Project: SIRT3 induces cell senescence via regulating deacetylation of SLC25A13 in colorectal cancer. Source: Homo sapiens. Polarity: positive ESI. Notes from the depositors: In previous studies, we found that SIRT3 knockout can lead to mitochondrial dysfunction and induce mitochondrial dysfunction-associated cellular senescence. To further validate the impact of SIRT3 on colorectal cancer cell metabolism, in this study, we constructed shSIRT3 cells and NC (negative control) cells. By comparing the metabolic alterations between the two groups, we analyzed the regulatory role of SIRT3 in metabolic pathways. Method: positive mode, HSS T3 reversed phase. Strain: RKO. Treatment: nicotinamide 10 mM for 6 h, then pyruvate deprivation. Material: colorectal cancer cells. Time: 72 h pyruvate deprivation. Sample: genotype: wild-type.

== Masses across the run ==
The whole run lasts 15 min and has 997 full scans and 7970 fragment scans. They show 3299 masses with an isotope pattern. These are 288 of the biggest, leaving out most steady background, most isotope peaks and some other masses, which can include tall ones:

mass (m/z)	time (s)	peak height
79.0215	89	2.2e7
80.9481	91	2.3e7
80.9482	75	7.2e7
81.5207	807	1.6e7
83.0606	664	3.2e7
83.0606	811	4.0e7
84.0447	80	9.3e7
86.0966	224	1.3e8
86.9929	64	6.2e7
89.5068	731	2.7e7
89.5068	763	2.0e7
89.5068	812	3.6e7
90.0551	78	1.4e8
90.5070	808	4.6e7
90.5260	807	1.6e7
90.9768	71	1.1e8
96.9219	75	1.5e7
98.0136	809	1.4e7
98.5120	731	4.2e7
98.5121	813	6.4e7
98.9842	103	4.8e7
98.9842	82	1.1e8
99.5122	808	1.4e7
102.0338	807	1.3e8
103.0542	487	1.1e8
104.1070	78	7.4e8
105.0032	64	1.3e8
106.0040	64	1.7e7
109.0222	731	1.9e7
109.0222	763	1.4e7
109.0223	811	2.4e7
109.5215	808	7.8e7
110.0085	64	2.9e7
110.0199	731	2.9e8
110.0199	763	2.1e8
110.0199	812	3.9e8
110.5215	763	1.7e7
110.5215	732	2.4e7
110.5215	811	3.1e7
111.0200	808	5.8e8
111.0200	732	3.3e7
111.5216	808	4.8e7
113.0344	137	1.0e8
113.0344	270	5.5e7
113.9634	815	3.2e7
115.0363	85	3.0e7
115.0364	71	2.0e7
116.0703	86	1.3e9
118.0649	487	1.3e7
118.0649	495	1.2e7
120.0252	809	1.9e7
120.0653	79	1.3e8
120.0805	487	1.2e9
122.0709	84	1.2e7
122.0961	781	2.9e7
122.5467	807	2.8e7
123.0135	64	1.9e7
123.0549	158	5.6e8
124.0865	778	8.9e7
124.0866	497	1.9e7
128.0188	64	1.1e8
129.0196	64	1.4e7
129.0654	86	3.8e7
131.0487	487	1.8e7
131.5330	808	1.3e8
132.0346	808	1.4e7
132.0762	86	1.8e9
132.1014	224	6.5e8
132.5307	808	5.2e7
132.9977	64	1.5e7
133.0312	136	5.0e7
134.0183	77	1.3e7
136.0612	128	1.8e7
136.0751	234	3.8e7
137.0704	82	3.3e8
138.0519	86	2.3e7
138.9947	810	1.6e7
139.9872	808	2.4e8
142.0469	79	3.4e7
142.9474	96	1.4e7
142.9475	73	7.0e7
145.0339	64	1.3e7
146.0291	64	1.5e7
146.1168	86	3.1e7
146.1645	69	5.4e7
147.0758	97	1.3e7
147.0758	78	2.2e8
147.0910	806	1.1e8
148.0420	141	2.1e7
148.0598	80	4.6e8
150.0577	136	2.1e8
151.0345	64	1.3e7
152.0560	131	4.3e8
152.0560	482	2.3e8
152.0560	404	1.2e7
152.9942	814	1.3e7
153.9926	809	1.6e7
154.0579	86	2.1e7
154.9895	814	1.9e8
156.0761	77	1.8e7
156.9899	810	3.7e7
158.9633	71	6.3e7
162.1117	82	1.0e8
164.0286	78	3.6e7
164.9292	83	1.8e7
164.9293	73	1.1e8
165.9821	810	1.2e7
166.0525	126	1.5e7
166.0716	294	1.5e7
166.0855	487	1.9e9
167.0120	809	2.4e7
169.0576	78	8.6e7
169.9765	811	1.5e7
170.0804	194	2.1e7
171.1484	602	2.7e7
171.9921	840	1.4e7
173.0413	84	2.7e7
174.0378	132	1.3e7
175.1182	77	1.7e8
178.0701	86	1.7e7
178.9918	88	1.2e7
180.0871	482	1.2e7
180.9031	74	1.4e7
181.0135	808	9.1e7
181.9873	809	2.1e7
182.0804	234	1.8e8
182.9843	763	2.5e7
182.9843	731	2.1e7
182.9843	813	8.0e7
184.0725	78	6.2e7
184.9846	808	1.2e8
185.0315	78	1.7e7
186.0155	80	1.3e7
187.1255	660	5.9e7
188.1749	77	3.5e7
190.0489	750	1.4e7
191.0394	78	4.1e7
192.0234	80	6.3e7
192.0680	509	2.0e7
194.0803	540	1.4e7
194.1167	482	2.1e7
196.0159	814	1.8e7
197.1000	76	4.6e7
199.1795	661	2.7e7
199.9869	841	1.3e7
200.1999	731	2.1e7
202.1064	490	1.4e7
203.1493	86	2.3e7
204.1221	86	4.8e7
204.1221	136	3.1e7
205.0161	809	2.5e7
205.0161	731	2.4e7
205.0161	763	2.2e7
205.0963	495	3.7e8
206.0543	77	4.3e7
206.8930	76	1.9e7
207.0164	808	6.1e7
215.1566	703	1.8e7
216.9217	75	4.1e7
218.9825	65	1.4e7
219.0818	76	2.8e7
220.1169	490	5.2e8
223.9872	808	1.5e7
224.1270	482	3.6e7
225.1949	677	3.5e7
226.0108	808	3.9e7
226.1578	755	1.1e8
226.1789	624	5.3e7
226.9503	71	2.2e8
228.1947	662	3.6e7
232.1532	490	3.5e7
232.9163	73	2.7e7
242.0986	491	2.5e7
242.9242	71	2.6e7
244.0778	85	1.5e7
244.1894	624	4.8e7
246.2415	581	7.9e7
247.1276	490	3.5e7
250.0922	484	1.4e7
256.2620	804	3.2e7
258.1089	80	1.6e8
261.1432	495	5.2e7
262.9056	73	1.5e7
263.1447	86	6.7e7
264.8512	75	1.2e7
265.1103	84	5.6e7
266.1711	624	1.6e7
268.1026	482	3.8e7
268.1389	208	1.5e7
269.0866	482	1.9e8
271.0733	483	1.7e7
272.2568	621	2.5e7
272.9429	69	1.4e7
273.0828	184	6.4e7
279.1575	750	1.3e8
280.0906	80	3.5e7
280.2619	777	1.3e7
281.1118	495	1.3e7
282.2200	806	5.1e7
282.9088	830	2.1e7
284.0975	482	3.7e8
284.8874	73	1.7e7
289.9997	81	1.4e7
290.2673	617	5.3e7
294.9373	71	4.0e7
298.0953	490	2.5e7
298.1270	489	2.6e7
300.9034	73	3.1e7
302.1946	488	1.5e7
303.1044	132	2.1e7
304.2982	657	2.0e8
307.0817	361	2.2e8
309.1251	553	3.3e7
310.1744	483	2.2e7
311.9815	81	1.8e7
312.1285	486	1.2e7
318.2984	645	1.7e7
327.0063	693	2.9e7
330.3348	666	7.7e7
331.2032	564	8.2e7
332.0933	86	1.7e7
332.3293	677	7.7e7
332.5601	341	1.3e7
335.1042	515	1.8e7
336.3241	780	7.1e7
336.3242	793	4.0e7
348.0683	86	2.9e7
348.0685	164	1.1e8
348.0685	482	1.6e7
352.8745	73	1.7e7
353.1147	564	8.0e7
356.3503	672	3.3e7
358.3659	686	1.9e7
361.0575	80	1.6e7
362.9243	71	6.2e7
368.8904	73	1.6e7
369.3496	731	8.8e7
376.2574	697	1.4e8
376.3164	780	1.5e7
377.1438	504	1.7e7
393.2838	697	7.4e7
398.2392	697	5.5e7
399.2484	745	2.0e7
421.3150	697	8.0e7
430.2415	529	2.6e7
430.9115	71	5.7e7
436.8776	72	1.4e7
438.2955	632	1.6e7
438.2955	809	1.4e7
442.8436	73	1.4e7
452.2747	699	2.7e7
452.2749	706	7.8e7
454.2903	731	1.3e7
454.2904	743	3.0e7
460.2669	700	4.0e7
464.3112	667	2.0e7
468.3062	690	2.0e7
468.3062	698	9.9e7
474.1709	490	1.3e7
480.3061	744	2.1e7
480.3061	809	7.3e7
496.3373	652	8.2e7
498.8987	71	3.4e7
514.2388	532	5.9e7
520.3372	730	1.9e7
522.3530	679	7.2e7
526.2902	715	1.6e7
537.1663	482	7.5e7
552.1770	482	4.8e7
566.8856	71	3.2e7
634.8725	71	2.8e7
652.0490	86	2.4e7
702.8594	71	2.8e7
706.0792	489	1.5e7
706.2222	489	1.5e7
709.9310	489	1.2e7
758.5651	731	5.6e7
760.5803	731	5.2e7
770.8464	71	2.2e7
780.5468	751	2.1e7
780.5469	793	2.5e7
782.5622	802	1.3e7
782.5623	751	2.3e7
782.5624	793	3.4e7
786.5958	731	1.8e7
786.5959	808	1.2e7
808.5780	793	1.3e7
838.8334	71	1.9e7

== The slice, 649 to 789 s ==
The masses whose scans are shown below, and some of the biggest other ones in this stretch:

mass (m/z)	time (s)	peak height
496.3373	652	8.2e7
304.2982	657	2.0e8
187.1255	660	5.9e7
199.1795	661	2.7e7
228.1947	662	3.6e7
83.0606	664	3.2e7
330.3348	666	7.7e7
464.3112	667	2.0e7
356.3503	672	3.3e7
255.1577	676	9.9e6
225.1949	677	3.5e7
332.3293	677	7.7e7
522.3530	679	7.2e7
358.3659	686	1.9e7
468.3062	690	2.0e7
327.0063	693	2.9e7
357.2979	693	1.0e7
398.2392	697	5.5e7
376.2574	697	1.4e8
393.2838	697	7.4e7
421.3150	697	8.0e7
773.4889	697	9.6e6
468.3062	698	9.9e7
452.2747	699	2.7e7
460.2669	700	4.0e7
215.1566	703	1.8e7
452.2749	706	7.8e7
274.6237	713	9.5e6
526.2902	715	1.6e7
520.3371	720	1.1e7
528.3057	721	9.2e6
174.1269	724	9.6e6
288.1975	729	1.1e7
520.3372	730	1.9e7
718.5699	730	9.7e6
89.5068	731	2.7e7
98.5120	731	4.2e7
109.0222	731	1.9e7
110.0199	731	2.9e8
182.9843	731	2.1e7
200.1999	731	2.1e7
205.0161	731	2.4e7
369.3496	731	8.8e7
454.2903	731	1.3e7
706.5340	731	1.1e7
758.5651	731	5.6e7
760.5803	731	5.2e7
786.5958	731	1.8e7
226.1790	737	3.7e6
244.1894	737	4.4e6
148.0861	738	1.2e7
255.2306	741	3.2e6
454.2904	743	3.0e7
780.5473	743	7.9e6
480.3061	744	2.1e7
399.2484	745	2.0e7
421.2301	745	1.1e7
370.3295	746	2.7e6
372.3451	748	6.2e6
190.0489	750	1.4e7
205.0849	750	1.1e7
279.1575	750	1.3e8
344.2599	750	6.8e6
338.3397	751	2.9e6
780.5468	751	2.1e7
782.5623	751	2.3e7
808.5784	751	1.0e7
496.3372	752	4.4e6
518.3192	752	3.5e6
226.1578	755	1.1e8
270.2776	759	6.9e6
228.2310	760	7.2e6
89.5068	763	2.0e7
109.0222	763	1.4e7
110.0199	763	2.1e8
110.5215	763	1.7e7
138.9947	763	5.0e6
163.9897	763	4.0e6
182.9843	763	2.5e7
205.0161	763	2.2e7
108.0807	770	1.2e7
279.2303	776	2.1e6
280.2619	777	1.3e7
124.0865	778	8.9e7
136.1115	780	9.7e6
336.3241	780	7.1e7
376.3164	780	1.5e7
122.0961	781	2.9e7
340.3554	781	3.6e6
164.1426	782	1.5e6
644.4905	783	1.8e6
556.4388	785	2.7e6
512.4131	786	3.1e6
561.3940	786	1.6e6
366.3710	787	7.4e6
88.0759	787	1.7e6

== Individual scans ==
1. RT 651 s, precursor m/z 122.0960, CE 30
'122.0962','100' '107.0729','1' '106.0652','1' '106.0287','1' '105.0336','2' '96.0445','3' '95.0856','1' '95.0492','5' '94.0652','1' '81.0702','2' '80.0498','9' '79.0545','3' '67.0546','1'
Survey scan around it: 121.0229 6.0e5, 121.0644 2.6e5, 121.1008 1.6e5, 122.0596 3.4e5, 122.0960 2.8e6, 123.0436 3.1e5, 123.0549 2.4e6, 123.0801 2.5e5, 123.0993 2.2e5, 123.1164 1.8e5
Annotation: C8H12N+; most likely C8H11N as [M+H]+. No structure assigned.
Peak formulas, by exact mass: 67.0546 C5H7+ loss of C3H5N; 79.0545 C6H7+ loss of C2H5N; 80.0498 C5H6N+ loss of C3H6; 81.0702 C6H9+ loss of C2H3N; 94.0652 C6H8N+ loss of C2H4; 95.0856 C7H11+ loss of HCN; 106.0652 C7H8N+ loss of CH4; 107.0729 C7H9N+•; 122.0962 C8H12N+ precursor

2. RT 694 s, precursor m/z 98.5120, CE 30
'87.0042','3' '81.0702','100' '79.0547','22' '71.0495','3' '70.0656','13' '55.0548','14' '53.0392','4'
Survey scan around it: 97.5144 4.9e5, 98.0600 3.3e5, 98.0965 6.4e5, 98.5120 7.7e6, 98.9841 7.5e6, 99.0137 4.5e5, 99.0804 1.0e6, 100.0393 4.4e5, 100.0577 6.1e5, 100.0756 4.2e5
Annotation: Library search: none. Formula: undetermined. The spectrum may be mixed.

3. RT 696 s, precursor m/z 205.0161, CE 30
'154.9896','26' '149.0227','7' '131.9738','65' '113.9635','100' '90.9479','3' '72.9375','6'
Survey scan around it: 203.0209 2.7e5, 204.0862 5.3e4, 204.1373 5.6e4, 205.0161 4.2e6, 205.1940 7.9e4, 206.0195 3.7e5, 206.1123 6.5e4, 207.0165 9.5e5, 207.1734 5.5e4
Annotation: Reads as inorganic or metal-containing ion.

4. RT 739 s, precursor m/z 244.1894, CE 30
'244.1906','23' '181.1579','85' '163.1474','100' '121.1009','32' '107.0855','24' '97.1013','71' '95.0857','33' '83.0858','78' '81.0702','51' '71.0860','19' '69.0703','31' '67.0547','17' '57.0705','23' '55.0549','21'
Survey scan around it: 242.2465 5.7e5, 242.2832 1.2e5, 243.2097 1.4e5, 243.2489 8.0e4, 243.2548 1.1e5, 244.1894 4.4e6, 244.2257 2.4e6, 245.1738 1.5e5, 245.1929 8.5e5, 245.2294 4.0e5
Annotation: C13H26NO3+; most likely C13H25NO3 as [M+H]+. No structure assigned. Likely class: Fatty Acyls.
Peak formulas, by exact mass: 55.0549 C4H7+; 57.0705 C4H9+; 67.0547 C5H7+; 69.0703 C5H9+; 71.0860 C5H11+; 81.0702 C6H9+; 83.0858 C6H11+; 95.0857 C7H11+; 97.1013 C7H13+; 107.0855 C8H11+; 121.1009 C9H13+; 163.1474 C12H19+; 181.1579 C12H21O+ loss of CH5NO2; 244.1906 C13H26NO3+ precursor
Possible structures for C13H25NO3 [M+H]+ (probability): 0.13 13-amino-13-oxotridecanoic acid, NC(=O)CCCCCCCCCCCC(=O)O (in silico); 0.87 something else

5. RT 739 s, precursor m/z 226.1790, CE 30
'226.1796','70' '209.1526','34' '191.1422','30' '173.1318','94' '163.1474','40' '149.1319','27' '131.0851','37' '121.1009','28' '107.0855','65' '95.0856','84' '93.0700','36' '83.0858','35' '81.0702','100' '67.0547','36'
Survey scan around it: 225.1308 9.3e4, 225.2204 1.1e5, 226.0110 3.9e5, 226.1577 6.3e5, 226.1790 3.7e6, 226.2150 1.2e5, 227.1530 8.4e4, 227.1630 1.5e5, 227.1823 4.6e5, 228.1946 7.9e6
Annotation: Appears at about the same time as scan 4, and the two masses fit one molecule, C13H25NO3, as [M+H]+ there and [M+H-H2O]+ here. So this ion is probably C13H24NO2+.
Peak formulas, by exact mass: 81.0702 C6H9+; 83.0858 C6H11+; 93.0700 C7H9+; 95.0856 C7H11+; 107.0855 C8H11+; 121.1009 C9H13+; 131.0851 C10H11+; 149.1319 C11H17+ loss of C2H7NO2; 163.1474 C12H19+ loss of CH5NO2; 173.1318 C13H17+ loss of 2 H2O + NH3; 191.1422 C13H19O+ loss of H2O + NH3; 209.1526 C13H21O2+ loss of NH3; 226.1796 C13H24NO2+ precursor

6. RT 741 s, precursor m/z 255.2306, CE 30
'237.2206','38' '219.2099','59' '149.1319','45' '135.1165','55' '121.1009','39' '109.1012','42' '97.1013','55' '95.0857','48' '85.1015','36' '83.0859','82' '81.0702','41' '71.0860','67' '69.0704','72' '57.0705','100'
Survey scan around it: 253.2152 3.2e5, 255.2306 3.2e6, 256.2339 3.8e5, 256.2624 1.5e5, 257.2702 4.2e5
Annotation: Ion formula C16H31O2+; adduct and structure open. Likely class: Fatty Acyls.
Peak formulas, by exact mass: 57.0705 C4H9+; 69.0704 C5H9+; 71.0860 C5H11+; 81.0702 C6H9+; 83.0859 C6H11+; 85.1015 C6H13+; 95.0857 C7H11+; 97.1013 C7H13+; 109.1012 C8H13+; 121.1009 C9H13+; 135.1165 C10H15+; 219.2099 C16H27+ loss of 2 H2O; 237.2206 C16H29O+ loss of H2O

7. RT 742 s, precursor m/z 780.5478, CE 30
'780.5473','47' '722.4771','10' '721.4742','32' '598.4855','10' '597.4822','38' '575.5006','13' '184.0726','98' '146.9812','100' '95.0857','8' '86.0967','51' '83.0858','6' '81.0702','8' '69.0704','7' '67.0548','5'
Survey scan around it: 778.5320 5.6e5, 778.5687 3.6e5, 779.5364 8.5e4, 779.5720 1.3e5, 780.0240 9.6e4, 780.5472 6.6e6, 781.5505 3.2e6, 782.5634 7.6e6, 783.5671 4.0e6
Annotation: Ion formula C42H80NNaO8P+; adduct and structure open. Likely class: Glycerophospholipids.
Peak formulas, by exact mass: 67.0548 C5H7+; 69.0704 C5H9+; 81.0702 C6H9+; 83.0858 C6H11+; 86.0967 C5H12N+; 95.0857 C7H11+; 146.9812 C2H5NaO4P+; 780.5473 C42H80NNaO8P+ precursor

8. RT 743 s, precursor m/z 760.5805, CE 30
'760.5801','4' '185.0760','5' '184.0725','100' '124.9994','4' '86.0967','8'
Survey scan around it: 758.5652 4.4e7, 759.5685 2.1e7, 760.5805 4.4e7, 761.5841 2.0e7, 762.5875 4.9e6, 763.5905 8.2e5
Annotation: Lipid: PC 34:1 (C42H82NO8P, [M+H]+).
Peak formulas, by exact mass: 86.0967 C5H12N+; 184.0725 C5H15NO4P+; 760.5801 C42H83NO8P+ precursor

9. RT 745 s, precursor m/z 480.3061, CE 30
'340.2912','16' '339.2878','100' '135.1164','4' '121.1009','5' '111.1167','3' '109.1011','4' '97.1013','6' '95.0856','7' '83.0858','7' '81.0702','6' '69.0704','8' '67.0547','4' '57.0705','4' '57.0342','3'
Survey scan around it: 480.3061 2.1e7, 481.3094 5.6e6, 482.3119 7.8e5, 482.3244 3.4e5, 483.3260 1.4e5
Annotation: [M+H]+ of LPE 18:1, C23H46NO7P (rule-based lipid annotation). Double-bond position and branching are not determined.
Peak formulas, by exact mass: 69.0704 C5H9+; 81.0702 C6H9+; 83.0858 C6H11+; 95.0856 C7H11+; 97.1013 C7H13+; 121.1009 C9H13+; 135.1164 C10H15+; 339.2878 C21H39O3+

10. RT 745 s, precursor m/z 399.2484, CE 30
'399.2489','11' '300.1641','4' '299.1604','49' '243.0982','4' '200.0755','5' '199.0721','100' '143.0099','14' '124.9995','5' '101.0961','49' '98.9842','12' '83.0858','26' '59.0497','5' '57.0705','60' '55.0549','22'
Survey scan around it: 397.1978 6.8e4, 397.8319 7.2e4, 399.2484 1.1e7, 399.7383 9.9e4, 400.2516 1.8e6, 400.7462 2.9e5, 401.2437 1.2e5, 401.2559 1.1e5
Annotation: Tri(butoxyethyl)phosphate, CCCCOCCOP(=O)(OCCOCCCC)OCCOCCCC; C18H39O7P, [M+H]+. No standard was run. Likely class: Organic phosphoric acids and derivatives.
Peak formulas, by exact mass: 55.0549 C4H7+; 57.0705 C4H9+ from *CCCC; 59.0497 C3H7O+; 83.0858 C6H11+; 98.9842 H4O4P+; 101.0961 C6H13O+ from *CCOCCCC; 124.9995 C2H6O4P+; 143.0099 C2H8O5P+; 199.0721 C6H16O5P+; 299.1604 C12H28O6P+ from *OP(=O)(OCCOCCCC)OCCOCCCC; 399.2489 C18H40O7P+ precursor
Possible structures for C18H39O7P [M+H]+ (probability): 0.97 Tri(butoxyethyl)phosphate, CCCCOCCOP(=O)(OCCOCCCC)OCCOCCCC; 0.03 something else

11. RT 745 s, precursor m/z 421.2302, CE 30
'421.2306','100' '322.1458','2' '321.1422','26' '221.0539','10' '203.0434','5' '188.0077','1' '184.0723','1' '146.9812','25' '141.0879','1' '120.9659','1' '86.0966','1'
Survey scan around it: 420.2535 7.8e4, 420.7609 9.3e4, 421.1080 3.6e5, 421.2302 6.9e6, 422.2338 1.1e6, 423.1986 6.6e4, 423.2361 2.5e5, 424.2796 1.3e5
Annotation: Appears at about the same time as scan 10, and the two masses fit one molecule, C18H39O7P, as [M+H]+ there and [M+Na]+ here. The ion is then C18H39NaO7P+.
Peak formulas, by exact mass: 141.0879 C6H14NaO2+; 146.9812 C2H5NaO4P+; 203.0434 C6H13NaO4P+; 221.0539 C6H15NaO5P+; 321.1422 C12H27NaO6P+; 421.2306 C18H39NaO7P+ precursor
Possible structures for C18H39O7P [M+Na]+ (probability): 0.17 Tri(butoxyethyl)phosphate, CCCCOCCOP(=O)(OCCOCCCC)OCCOCCCC; 0.83 something else

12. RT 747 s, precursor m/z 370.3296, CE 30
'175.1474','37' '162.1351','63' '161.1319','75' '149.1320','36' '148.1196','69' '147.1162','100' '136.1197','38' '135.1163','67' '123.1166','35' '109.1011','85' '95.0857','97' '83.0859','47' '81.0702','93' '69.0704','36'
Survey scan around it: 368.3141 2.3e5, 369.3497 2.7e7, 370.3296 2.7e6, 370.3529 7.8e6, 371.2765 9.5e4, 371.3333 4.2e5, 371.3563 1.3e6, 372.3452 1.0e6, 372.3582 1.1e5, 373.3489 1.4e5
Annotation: Ion formula C22H44NO3+; adduct and structure open.
Peak formulas, by exact mass: 69.0704 C5H9+; 81.0702 C6H9+; 83.0859 C6H11+; 95.0857 C7H11+; 109.1011 C8H13+; 123.1166 C9H15+; 135.1163 C10H15+; 147.1162 C11H15+; 149.1320 C11H17+; 161.1319 C12H17+; 175.1474 C13H19+

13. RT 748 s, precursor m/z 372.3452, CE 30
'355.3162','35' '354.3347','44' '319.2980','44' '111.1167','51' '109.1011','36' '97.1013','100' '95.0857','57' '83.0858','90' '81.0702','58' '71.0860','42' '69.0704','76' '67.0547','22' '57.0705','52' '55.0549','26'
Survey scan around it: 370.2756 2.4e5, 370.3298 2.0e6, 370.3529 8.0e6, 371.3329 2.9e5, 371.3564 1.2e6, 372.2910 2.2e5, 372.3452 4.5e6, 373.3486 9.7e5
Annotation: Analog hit: FA 22:1 amide | [M+H]+ | delta +34.0055 | +H2O2. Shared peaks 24, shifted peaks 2. Likely C22H45NO3, observed as [M+H]+. Treat the relationship as a lead only.
Peak formulas, by exact mass: 55.0549 C4H7+; 57.0705 C4H9+; 67.0547 C5H7+; 69.0704 C5H9+; 71.0860 C5H11+; 81.0702 C6H9+; 83.0858 C6H11+; 95.0857 C7H11+; 97.1013 C7H13+; 109.1011 C8H13+; 111.1167 C8H15+

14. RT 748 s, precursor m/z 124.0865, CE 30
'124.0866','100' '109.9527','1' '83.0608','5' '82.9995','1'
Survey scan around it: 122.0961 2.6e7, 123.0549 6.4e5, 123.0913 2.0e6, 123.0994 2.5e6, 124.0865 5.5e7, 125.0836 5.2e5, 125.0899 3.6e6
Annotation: Ion formula C6H10N3+; adduct and structure open.
Peak formulas, by exact mass: 83.0608 C4H7N2+ loss of C2H3N; 124.0866 C6H10N3+ precursor

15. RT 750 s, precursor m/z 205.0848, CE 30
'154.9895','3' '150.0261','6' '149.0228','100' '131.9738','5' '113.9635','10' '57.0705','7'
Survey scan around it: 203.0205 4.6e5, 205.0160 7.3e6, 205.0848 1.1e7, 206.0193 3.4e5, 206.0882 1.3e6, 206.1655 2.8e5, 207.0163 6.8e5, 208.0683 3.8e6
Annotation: Ion formula C12H13O3+; adduct and structure open.
Peak formulas, by exact mass: 57.0705 C4H9+; 149.0228 C8H5O3+ loss of C4H8
Possible structures for C12H14O4 [M+H-H2O]+ (probability): 0.40 Monobutyl phthalate, CCCCOC(=O)c1ccccc1C(=O)O; 0.60 something else

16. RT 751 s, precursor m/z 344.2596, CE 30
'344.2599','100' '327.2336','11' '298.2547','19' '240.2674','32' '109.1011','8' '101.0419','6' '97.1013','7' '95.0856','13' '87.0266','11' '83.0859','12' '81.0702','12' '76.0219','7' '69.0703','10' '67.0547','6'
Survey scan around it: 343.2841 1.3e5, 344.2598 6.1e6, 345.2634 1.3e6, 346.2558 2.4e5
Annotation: C19H38NO2S+; most likely C19H37NO2S as [M+H]+. No structure assigned. Likely class: Carboxylic acids and derivatives.
Peak formulas, by exact mass: 67.0547 C5H7+; 69.0703 C5H9+; 76.0219 C2H6NS+; 81.0702 C6H9+; 83.0859 C6H11+; 87.0266 C4H7S+; 95.0856 C7H11+; 97.1013 C7H13+; 101.0419 C5H9S+; 109.1011 C8H13+; 240.2674 C16H34N+; 344.2599 C19H38NO2S+ precursor
Possible structures for C19H37NO2S [M+H]+ (probability): 0.21 CCCCCCCCCCCCCCCC1NC(C(=O)O)CS1 (in silico); 0.79 something else

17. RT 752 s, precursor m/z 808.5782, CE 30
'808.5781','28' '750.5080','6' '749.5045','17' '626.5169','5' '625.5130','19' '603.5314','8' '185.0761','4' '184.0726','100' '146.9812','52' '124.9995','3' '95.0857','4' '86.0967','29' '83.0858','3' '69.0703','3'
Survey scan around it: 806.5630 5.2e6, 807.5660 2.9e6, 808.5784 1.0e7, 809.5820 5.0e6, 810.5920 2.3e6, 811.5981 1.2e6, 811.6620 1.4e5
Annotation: Tentative composition C44H84NNaO8P+.
Peak formulas, by exact mass: 86.0967 C5H12N+; 146.9812 C2H5NaO4P+; 603.5314 C37H72NaO4+; 808.5781 C44H84NNaO8P+ precursor

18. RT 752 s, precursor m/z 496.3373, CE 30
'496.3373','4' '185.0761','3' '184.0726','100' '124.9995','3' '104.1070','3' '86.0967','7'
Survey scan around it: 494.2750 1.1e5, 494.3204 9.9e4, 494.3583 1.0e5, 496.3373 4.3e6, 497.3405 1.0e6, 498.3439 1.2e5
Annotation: [M+H]+ of LPC 16:0, C24H50NO7P (rule-based lipid annotation).
Peak formulas, by exact mass: 86.0967 C5H12N+; 184.0726 C5H15NO4P+; 496.3373 C24H51NO7P+ precursor

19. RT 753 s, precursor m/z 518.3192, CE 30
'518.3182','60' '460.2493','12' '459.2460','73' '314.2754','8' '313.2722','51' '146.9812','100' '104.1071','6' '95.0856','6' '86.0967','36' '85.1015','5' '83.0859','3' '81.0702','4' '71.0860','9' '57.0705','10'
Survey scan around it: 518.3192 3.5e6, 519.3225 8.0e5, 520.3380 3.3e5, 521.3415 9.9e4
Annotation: Appears at about the same time as scan 18, and together they fit one molecule, C24H50NO7P, as [M+H]+ there and [M+Na]+ here. [M+Na]+ of LPC 16:0, C24H50NO7P.
Peak formulas, by exact mass: 57.0705 C4H9+; 71.0860 C5H11+; 85.1015 C6H13+; 86.0967 C5H12N+; 95.0856 C7H11+; 104.1071 C5H14NO+; 146.9812 C2H5NaO4P+; 459.2460 C21H41NaO7P+ loss of C3H9N; 518.3182 C24H50NNaO7P+ precursor

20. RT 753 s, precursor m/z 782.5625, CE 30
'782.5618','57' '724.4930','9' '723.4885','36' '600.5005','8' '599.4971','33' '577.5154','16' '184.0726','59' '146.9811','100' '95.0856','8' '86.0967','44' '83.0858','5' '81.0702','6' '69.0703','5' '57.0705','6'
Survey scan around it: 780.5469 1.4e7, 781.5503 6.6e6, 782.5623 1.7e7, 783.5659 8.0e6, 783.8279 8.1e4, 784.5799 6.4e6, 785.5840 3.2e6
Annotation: Tentative composition C42H82NNaO8P+. Likely class: Glycerophospholipids.
Peak formulas, by exact mass: 57.0705 C4H9+; 69.0703 C5H9+; 81.0702 C6H9+; 83.0858 C6H11+; 86.0967 C5H12N+; 95.0856 C7H11+; 146.9811 C2H5NaO4P+; 577.5154 C35H70NaO4+; 782.5618 C42H82NNaO8P+ precursor

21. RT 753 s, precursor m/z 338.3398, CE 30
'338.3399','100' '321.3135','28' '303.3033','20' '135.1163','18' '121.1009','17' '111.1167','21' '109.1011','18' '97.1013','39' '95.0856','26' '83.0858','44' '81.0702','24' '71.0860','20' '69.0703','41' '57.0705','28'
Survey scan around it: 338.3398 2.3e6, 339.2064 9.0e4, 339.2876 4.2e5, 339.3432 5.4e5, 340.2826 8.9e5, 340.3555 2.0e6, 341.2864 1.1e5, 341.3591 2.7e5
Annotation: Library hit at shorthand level: FA 22:1 amide | C22H43NO | [M+H]+. Class: fatty acid amide.
Peak formulas, by exact mass: 57.0705 C4H9+; 69.0703 C5H9+; 71.0860 C5H11+; 81.0702 C6H9+; 83.0858 C6H11+; 95.0856 C7H11+; 97.1013 C7H13+; 109.1011 C8H13+; 111.1167 C8H15+; 121.1009 C9H13+; 135.1163 C10H15+; 303.3033 C22H39+ loss of H2O + NH3; 338.3399 C22H44NO+ precursor

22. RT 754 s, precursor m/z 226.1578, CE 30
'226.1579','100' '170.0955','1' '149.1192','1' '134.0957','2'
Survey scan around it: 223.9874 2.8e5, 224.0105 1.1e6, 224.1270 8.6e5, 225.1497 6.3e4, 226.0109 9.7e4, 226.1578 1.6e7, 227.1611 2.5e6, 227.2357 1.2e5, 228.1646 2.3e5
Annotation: Ion formula C16H20N+; adduct and structure open.
Peak formulas, by exact mass: 134.0957 C9H12N+ loss of C7H8; 149.1192 C10H15N+•; 170.0955 C12H12N+ loss of C4H8; 226.1579 C16H20N+ precursor

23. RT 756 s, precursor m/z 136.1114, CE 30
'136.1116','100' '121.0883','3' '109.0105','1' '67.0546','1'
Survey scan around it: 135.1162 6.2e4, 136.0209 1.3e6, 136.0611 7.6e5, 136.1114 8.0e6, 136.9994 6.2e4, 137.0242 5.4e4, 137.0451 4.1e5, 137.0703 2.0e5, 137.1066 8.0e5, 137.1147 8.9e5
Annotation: Ion formula C9H14N+; adduct and structure open.
Peak formulas, by exact mass: 67.0546 C5H7+ loss of C4H7N; 121.0883 C8H11N+•; 136.1116 C9H14N+ precursor

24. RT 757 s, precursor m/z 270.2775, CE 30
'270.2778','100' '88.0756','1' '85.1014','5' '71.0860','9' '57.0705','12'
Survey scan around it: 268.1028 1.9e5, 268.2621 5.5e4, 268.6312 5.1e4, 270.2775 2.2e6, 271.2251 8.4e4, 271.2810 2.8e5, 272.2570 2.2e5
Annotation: Ion formula C17H36NO+; adduct and structure open.
Peak formulas, by exact mass: 57.0705 C4H9+; 71.0860 C5H11+; 85.1014 C6H13+; 88.0756 C4H10NO+; 270.2778 C17H36NO+ precursor

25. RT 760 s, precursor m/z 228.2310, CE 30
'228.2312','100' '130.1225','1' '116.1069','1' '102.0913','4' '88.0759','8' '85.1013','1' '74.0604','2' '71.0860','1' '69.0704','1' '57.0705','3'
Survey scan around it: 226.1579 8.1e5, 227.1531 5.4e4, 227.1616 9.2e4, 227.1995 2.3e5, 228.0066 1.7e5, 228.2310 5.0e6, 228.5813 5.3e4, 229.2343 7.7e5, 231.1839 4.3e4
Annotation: [M+H]+ of C14H29NO: Tetradecanamide, CCCCCCCCCCCCCC(N)=O, or an isomer much like it. Likely class: Fatty Acyls.
Peak formulas, by exact mass: 57.0705 C4H9+; 69.0704 C5H9+; 71.0860 C5H11+; 74.0604 C3H8NO+; 85.1013 C6H13+; 88.0759 C4H10NO+; 102.0913 C5H12NO+; 116.1069 C6H14NO+; 130.1225 C7H16NO+ loss of C7H14; 228.2312 C14H30NO+ precursor

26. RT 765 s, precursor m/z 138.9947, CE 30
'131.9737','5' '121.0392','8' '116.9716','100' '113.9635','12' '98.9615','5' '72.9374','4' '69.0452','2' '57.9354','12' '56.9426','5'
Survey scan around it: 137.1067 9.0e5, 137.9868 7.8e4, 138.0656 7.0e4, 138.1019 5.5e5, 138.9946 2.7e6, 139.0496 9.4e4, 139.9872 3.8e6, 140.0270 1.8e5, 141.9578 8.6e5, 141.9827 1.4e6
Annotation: Reads as inorganic or metal-containing ion.

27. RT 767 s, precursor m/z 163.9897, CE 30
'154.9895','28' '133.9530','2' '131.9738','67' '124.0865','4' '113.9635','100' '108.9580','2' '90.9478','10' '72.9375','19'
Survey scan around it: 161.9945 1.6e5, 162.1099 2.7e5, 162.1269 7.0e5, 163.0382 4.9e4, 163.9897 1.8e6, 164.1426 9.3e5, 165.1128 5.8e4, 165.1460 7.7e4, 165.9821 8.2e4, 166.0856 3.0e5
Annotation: Reads as inorganic or metal-containing ion.

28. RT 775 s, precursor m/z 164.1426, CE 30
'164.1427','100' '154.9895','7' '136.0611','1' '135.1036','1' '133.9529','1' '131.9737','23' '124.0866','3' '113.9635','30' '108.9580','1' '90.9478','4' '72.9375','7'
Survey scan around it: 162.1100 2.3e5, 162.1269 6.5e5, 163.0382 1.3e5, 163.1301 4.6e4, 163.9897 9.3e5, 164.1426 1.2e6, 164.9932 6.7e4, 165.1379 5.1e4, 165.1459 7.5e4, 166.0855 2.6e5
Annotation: Reads as inorganic or metal-containing ion.

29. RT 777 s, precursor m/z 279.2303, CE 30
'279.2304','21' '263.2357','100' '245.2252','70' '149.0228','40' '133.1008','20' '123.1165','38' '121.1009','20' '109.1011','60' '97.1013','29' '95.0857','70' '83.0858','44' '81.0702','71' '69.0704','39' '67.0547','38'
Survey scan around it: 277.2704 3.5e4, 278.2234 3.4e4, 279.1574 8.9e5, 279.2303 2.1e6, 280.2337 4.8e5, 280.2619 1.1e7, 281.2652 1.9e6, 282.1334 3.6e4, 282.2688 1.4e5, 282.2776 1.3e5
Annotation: Ion formula C18H31O2+; adduct and structure open.
Peak formulas, by exact mass: 67.0547 C5H7+; 69.0704 C5H9+; 81.0702 C6H9+; 83.0858 C6H11+; 95.0857 C7H11+; 97.1013 C7H13+; 109.1011 C8H13+; 121.1009 C9H13+; 123.1165 C9H15+; 133.1008 C10H13+; 279.2304 C18H31O2+ precursor

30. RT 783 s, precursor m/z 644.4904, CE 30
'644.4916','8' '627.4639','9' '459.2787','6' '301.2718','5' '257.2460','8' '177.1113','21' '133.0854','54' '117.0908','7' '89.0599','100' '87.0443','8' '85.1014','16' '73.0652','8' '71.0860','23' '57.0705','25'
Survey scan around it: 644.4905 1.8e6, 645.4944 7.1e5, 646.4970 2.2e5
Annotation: Tentatively CCCCCCCCCCCCOCCOCCOCCOCCOCCOCCOCCOCCOCCOCCO or a related isomer (C32H66O11, [M+NH4]+). Likely class: Organooxygen compounds.
Peak formulas, by exact mass: 57.0705 C4H9+; 71.0860 C5H11+; 73.0652 C4H9O+; 85.1014 C6H13+; 87.0443 C4H7O2+; 89.0599 C4H9O2+; 117.0908 C6H13O2+; 133.0854 C6H13O3+; 177.1113 C8H17O4+; 459.2787 C20H43O11+; 644.4916 C32H70NO11+ precursor

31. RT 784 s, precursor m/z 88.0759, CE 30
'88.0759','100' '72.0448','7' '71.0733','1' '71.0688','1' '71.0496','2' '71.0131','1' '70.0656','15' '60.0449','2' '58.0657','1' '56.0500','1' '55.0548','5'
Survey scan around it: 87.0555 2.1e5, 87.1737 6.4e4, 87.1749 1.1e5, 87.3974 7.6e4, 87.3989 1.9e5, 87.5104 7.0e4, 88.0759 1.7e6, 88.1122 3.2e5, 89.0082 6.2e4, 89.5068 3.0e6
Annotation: C4H10NO+; most likely C4H9NO as [M+H]+. No structure assigned.
Peak formulas, by exact mass: 56.0500 C3H6N+ loss of CH4O; 58.0657 C3H8N+ loss of CH2O; 60.0449 C2H6NO+ loss of C2H4; 70.0656 C4H8N+ loss of H2O; 71.0496 C4H7O+ loss of NH3; 72.0448 C3H6NO+ loss of CH4; 88.0759 C4H10NO+ precursor
Possible structures for C4H9NO [M+H]+ (probability): 0.32 Dimethylacetamide, CC(=O)N(C)C; 0.13 Isobutyramide, CC(C)C(N)=O; 0.07 Butyramide, CCCC(N)=O; 0.06 2-methylazetidin-2-ol, CC1(O)CCN1; 0.04 2-amino-2-methylcyclopropan-1-ol, CC1(N)CC1O; 0.38 something else

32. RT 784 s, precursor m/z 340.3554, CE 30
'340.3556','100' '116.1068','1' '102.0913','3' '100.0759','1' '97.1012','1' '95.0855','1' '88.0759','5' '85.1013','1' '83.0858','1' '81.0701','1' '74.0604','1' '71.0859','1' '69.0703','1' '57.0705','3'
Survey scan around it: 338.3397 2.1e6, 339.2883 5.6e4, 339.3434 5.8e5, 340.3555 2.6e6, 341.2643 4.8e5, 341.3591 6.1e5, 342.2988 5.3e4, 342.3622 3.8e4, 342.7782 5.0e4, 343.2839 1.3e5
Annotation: Tentatively Docosanamide, CCCCCCCCCCCCCCCCCCCCCC(N)=O or a related isomer (C22H45NO, [M+H]+). Likely class: Fatty Acyls.
Peak formulas, by exact mass: 57.0705 C4H9+; 69.0703 C5H9+; 71.0859 C5H11+; 74.0604 C3H8NO+; 81.0701 C6H9+; 83.0858 C6H11+; 85.1013 C6H13+; 88.0759 C4H10NO+; 95.0855 C7H11+; 97.1012 C7H13+; 100.0759 C5H10NO+; 102.0913 C5H12NO+; 116.1068 C6H14NO+; 340.3556 C22H46NO+ precursor

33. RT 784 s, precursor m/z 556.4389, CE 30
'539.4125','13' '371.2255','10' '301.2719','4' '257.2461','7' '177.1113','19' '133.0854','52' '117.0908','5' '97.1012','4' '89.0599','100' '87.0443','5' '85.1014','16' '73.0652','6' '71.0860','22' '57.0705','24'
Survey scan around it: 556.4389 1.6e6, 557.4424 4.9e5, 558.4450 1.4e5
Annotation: Likely Octaethylene glycol monododecyl ether, CCCCCCCCCCCCOCCOCCOCCOCCOCCOCCOCCOCCO or a close isomer (C28H58O9, [M+NH4]+). Likely class: Organooxygen compounds.
Peak formulas, by exact mass: 57.0705 C4H9+; 71.0860 C5H11+; 73.0652 C4H9O+; 85.1014 C6H13+; 87.0443 C4H7O2+; 89.0599 C4H9O2+; 117.0908 C6H13O2+; 133.0854 C6H13O3+; 177.1113 C8H17O4+

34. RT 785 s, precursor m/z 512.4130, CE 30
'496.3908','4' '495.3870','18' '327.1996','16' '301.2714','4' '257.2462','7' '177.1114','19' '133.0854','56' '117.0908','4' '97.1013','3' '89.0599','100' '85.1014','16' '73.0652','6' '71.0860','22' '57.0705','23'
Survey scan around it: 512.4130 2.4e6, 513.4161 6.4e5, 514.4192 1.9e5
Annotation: Tentatively Dodecylheptaglycol, CCCCCCCCCCCCOCCOCCOCCOCCOCCOCCOCCO or a related isomer (C26H54O8, [M+NH4]+). Likely class: Organooxygen compounds.
Peak formulas, by exact mass: 57.0705 C4H9+; 71.0860 C5H11+; 73.0652 C4H9O+; 85.1014 C6H13+; 89.0599 C4H9O2+; 117.0908 C6H13O2+; 133.0854 C6H13O3+; 177.1114 C8H17O4+; 495.3870 C26H55O8+ loss of NH3

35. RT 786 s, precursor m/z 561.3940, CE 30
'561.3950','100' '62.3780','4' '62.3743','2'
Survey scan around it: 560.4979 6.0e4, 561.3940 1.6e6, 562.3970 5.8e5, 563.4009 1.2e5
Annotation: Comes out with scan 33, and together they fit one molecule, C28H58O9, as [M+NH4]+ there and [M+Na]+ here. That would make the ion C28H58NaO9+.

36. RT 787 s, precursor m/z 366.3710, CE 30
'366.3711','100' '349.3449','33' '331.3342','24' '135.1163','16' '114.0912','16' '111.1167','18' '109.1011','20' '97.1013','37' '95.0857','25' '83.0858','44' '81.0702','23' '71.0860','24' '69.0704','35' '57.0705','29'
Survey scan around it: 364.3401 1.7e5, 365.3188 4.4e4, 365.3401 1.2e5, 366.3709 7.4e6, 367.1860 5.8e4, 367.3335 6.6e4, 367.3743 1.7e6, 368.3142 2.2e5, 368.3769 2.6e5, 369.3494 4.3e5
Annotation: C24H48NO+; most likely C24H47NO as [M+H]+. No structure assigned. Likely class: Fatty Acyls.
Peak formulas, by exact mass: 57.0705 C4H9+; 69.0704 C5H9+; 71.0860 C5H11+; 81.0702 C6H9+; 83.0858 C6H11+; 95.0857 C7H11+; 97.1013 C7H13+; 109.1011 C8H13+; 111.1167 C8H15+; 114.0912 C6H12NO+; 135.1163 C10H15+; 349.3449 C24H45O+ loss of NH3; 366.3711 C24H48NO+ precursor

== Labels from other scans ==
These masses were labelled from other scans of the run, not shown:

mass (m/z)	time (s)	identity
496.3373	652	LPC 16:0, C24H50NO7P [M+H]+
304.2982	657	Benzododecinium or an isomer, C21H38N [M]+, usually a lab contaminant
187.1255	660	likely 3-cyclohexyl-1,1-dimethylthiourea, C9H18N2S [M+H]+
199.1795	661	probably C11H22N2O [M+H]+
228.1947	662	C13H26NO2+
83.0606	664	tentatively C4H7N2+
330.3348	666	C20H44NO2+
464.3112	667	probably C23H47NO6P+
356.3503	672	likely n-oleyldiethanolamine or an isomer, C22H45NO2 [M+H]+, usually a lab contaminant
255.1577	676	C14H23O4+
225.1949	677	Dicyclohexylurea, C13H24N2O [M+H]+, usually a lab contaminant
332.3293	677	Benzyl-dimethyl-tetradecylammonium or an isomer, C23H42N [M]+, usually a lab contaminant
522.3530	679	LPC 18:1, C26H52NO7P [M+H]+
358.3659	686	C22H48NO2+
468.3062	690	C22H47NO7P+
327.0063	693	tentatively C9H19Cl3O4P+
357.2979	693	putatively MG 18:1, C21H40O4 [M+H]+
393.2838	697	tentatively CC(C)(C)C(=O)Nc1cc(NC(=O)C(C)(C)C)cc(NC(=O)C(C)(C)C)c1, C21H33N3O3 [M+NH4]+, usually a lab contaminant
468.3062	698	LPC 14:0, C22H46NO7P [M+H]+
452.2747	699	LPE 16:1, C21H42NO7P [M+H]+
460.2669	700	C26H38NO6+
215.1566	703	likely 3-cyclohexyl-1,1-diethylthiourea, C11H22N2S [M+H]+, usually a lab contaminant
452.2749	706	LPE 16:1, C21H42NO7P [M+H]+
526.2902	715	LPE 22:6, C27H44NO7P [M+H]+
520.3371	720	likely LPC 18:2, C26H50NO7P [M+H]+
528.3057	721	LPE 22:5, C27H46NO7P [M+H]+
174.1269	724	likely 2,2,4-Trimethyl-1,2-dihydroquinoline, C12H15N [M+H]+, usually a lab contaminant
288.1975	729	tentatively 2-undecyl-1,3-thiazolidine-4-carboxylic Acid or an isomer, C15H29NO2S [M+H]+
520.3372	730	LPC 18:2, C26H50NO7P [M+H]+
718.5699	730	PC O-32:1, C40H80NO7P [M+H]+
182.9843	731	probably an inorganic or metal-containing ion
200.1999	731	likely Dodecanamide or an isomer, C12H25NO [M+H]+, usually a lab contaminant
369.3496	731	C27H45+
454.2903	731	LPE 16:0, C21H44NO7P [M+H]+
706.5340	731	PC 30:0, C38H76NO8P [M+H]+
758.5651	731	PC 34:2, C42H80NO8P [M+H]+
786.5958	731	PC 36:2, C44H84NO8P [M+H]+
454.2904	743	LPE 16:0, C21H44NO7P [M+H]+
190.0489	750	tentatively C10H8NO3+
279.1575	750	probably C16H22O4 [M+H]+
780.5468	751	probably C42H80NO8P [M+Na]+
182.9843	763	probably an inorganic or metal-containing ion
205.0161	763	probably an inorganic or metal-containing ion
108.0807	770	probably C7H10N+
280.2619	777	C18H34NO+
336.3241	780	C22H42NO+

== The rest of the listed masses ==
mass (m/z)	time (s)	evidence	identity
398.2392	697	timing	probably [M+Na]+ of the molecule that gives 393.2838 (C21H33N3O3), usually a lab contaminant
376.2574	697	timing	probably [M+H]+ of the molecule that gives 393.2838 (C21H33N3O3), usually a lab contaminant
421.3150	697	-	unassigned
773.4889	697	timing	probably [2M+Na]+ of the molecule that gives 393.2838 (C21H33N3O3), usually a lab contaminant
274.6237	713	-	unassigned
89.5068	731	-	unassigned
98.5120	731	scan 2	unassigned
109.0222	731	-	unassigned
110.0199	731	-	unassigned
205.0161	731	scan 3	probably an inorganic or metal-containing ion
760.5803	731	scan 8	PC 34:1, C42H82NO8P [M+H]+
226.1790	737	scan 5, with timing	probably [M+H-H2O]+ of the molecule that gives 244.1894 (C13H25NO3)
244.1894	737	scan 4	probably C13H25NO3 [M+H]+
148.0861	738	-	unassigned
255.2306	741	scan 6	C16H31O2+
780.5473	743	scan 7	C42H80NNaO8P+
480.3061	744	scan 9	LPE 18:1, C23H46NO7P [M+H]+
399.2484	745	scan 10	Tri(butoxyethyl)phosphate, C18H39O7P [M+H]+, usually a lab contaminant
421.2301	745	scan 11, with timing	probably [M+Na]+ of the molecule that gives 399.2484 (Tri(butoxyethyl)phosphate), usually a lab contaminant
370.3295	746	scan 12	C22H44NO3+
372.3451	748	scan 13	probably C22H45NO3 [M+H]+
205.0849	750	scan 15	C12H13O3+
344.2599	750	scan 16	probably C19H37NO2S [M+H]+
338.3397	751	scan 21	putatively FA 22:1 amide, C22H43NO [M+H]+, usually a lab contaminant
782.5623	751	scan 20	tentatively C42H82NNaO8P+
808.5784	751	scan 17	tentatively C44H84NNaO8P+
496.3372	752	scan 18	LPC 16:0, C24H50NO7P [M+H]+
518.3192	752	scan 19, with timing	probably [M+Na]+ of the molecule that gives 496.3372 (LPC 16:0)
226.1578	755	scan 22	C16H20N+
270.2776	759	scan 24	C17H36NO+
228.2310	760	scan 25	Tetradecanamide or an isomer, C14H29NO [M+H]+, usually a lab contaminant
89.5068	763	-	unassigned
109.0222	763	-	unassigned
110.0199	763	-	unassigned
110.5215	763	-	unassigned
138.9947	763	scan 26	probably an inorganic or metal-containing ion
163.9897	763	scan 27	probably an inorganic or metal-containing ion
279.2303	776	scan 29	C18H31O2+
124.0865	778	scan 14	C6H10N3+
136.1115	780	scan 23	C9H14N+
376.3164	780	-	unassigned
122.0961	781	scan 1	probably C8H11N [M+H]+
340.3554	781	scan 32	tentatively Docosanamide or an isomer, C22H45NO [M+H]+, usually a lab contaminant
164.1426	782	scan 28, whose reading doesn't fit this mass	unassigned
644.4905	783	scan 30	tentatively CCCCCCCCCCCCOCCOCCOCCOCCOCCOCCOCCOCCOCCOCCO or an isomer, C32H66O11 [M+NH4]+, usually a lab contaminant
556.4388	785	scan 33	likely Octaethylene glycol monododecyl ether or an isomer, C28H58O9 [M+NH4]+, usually a lab contaminant
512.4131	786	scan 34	tentatively Dodecylheptaglycol or an isomer, C26H54O8 [M+NH4]+, usually a lab contaminant
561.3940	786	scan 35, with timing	probably [M+Na]+ of the molecule that gives 556.4388 (likely Octaethylene glycol monododecyl ether or an isomer), usually a lab contaminant
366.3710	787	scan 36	probably C24H47NO [M+H]+
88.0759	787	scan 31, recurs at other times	probably C4H9NO [M+H]+ (perhaps background, or a peak's tail)

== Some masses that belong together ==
- At 697 s, 4 masses probably come from one molecule, tentatively CC(C)(C)C(=O)Nc1cc(NC(=O)C(C)(C)C)cc(NC(=O)C(C)(C)C)c1 (C21H33N3O3), usually a lab contaminant: 393.2838 [M+NH4]+, 376.2574 [M+H]+, 398.2392 [M+Na]+ and 773.4889 [2M+Na]+.
- At 737 s, 2 masses probably come from one molecule, C13H25NO3: 244.1894 [M+H]+ and 226.1790 [M+H-H2O]+.
- At 745 s, 2 masses probably come from one molecule, Tri(butoxyethyl)phosphate (C18H39O7P), usually a lab contaminant: 399.2484 [M+H]+ and 421.2301 [M+Na]+.
- At 752 s, 2 masses probably come from one molecule, LPC 16:0 (C24H50NO7P): 496.3372 [M+H]+ and 518.3192 [M+Na]+.
- At 785 s, 2 masses probably come from one molecule, likely Octaethylene glycol monododecyl ether or an isomer (C28H58O9), usually a lab contaminant: 556.4388 [M+NH4]+ and 561.3940 [M+Na]+.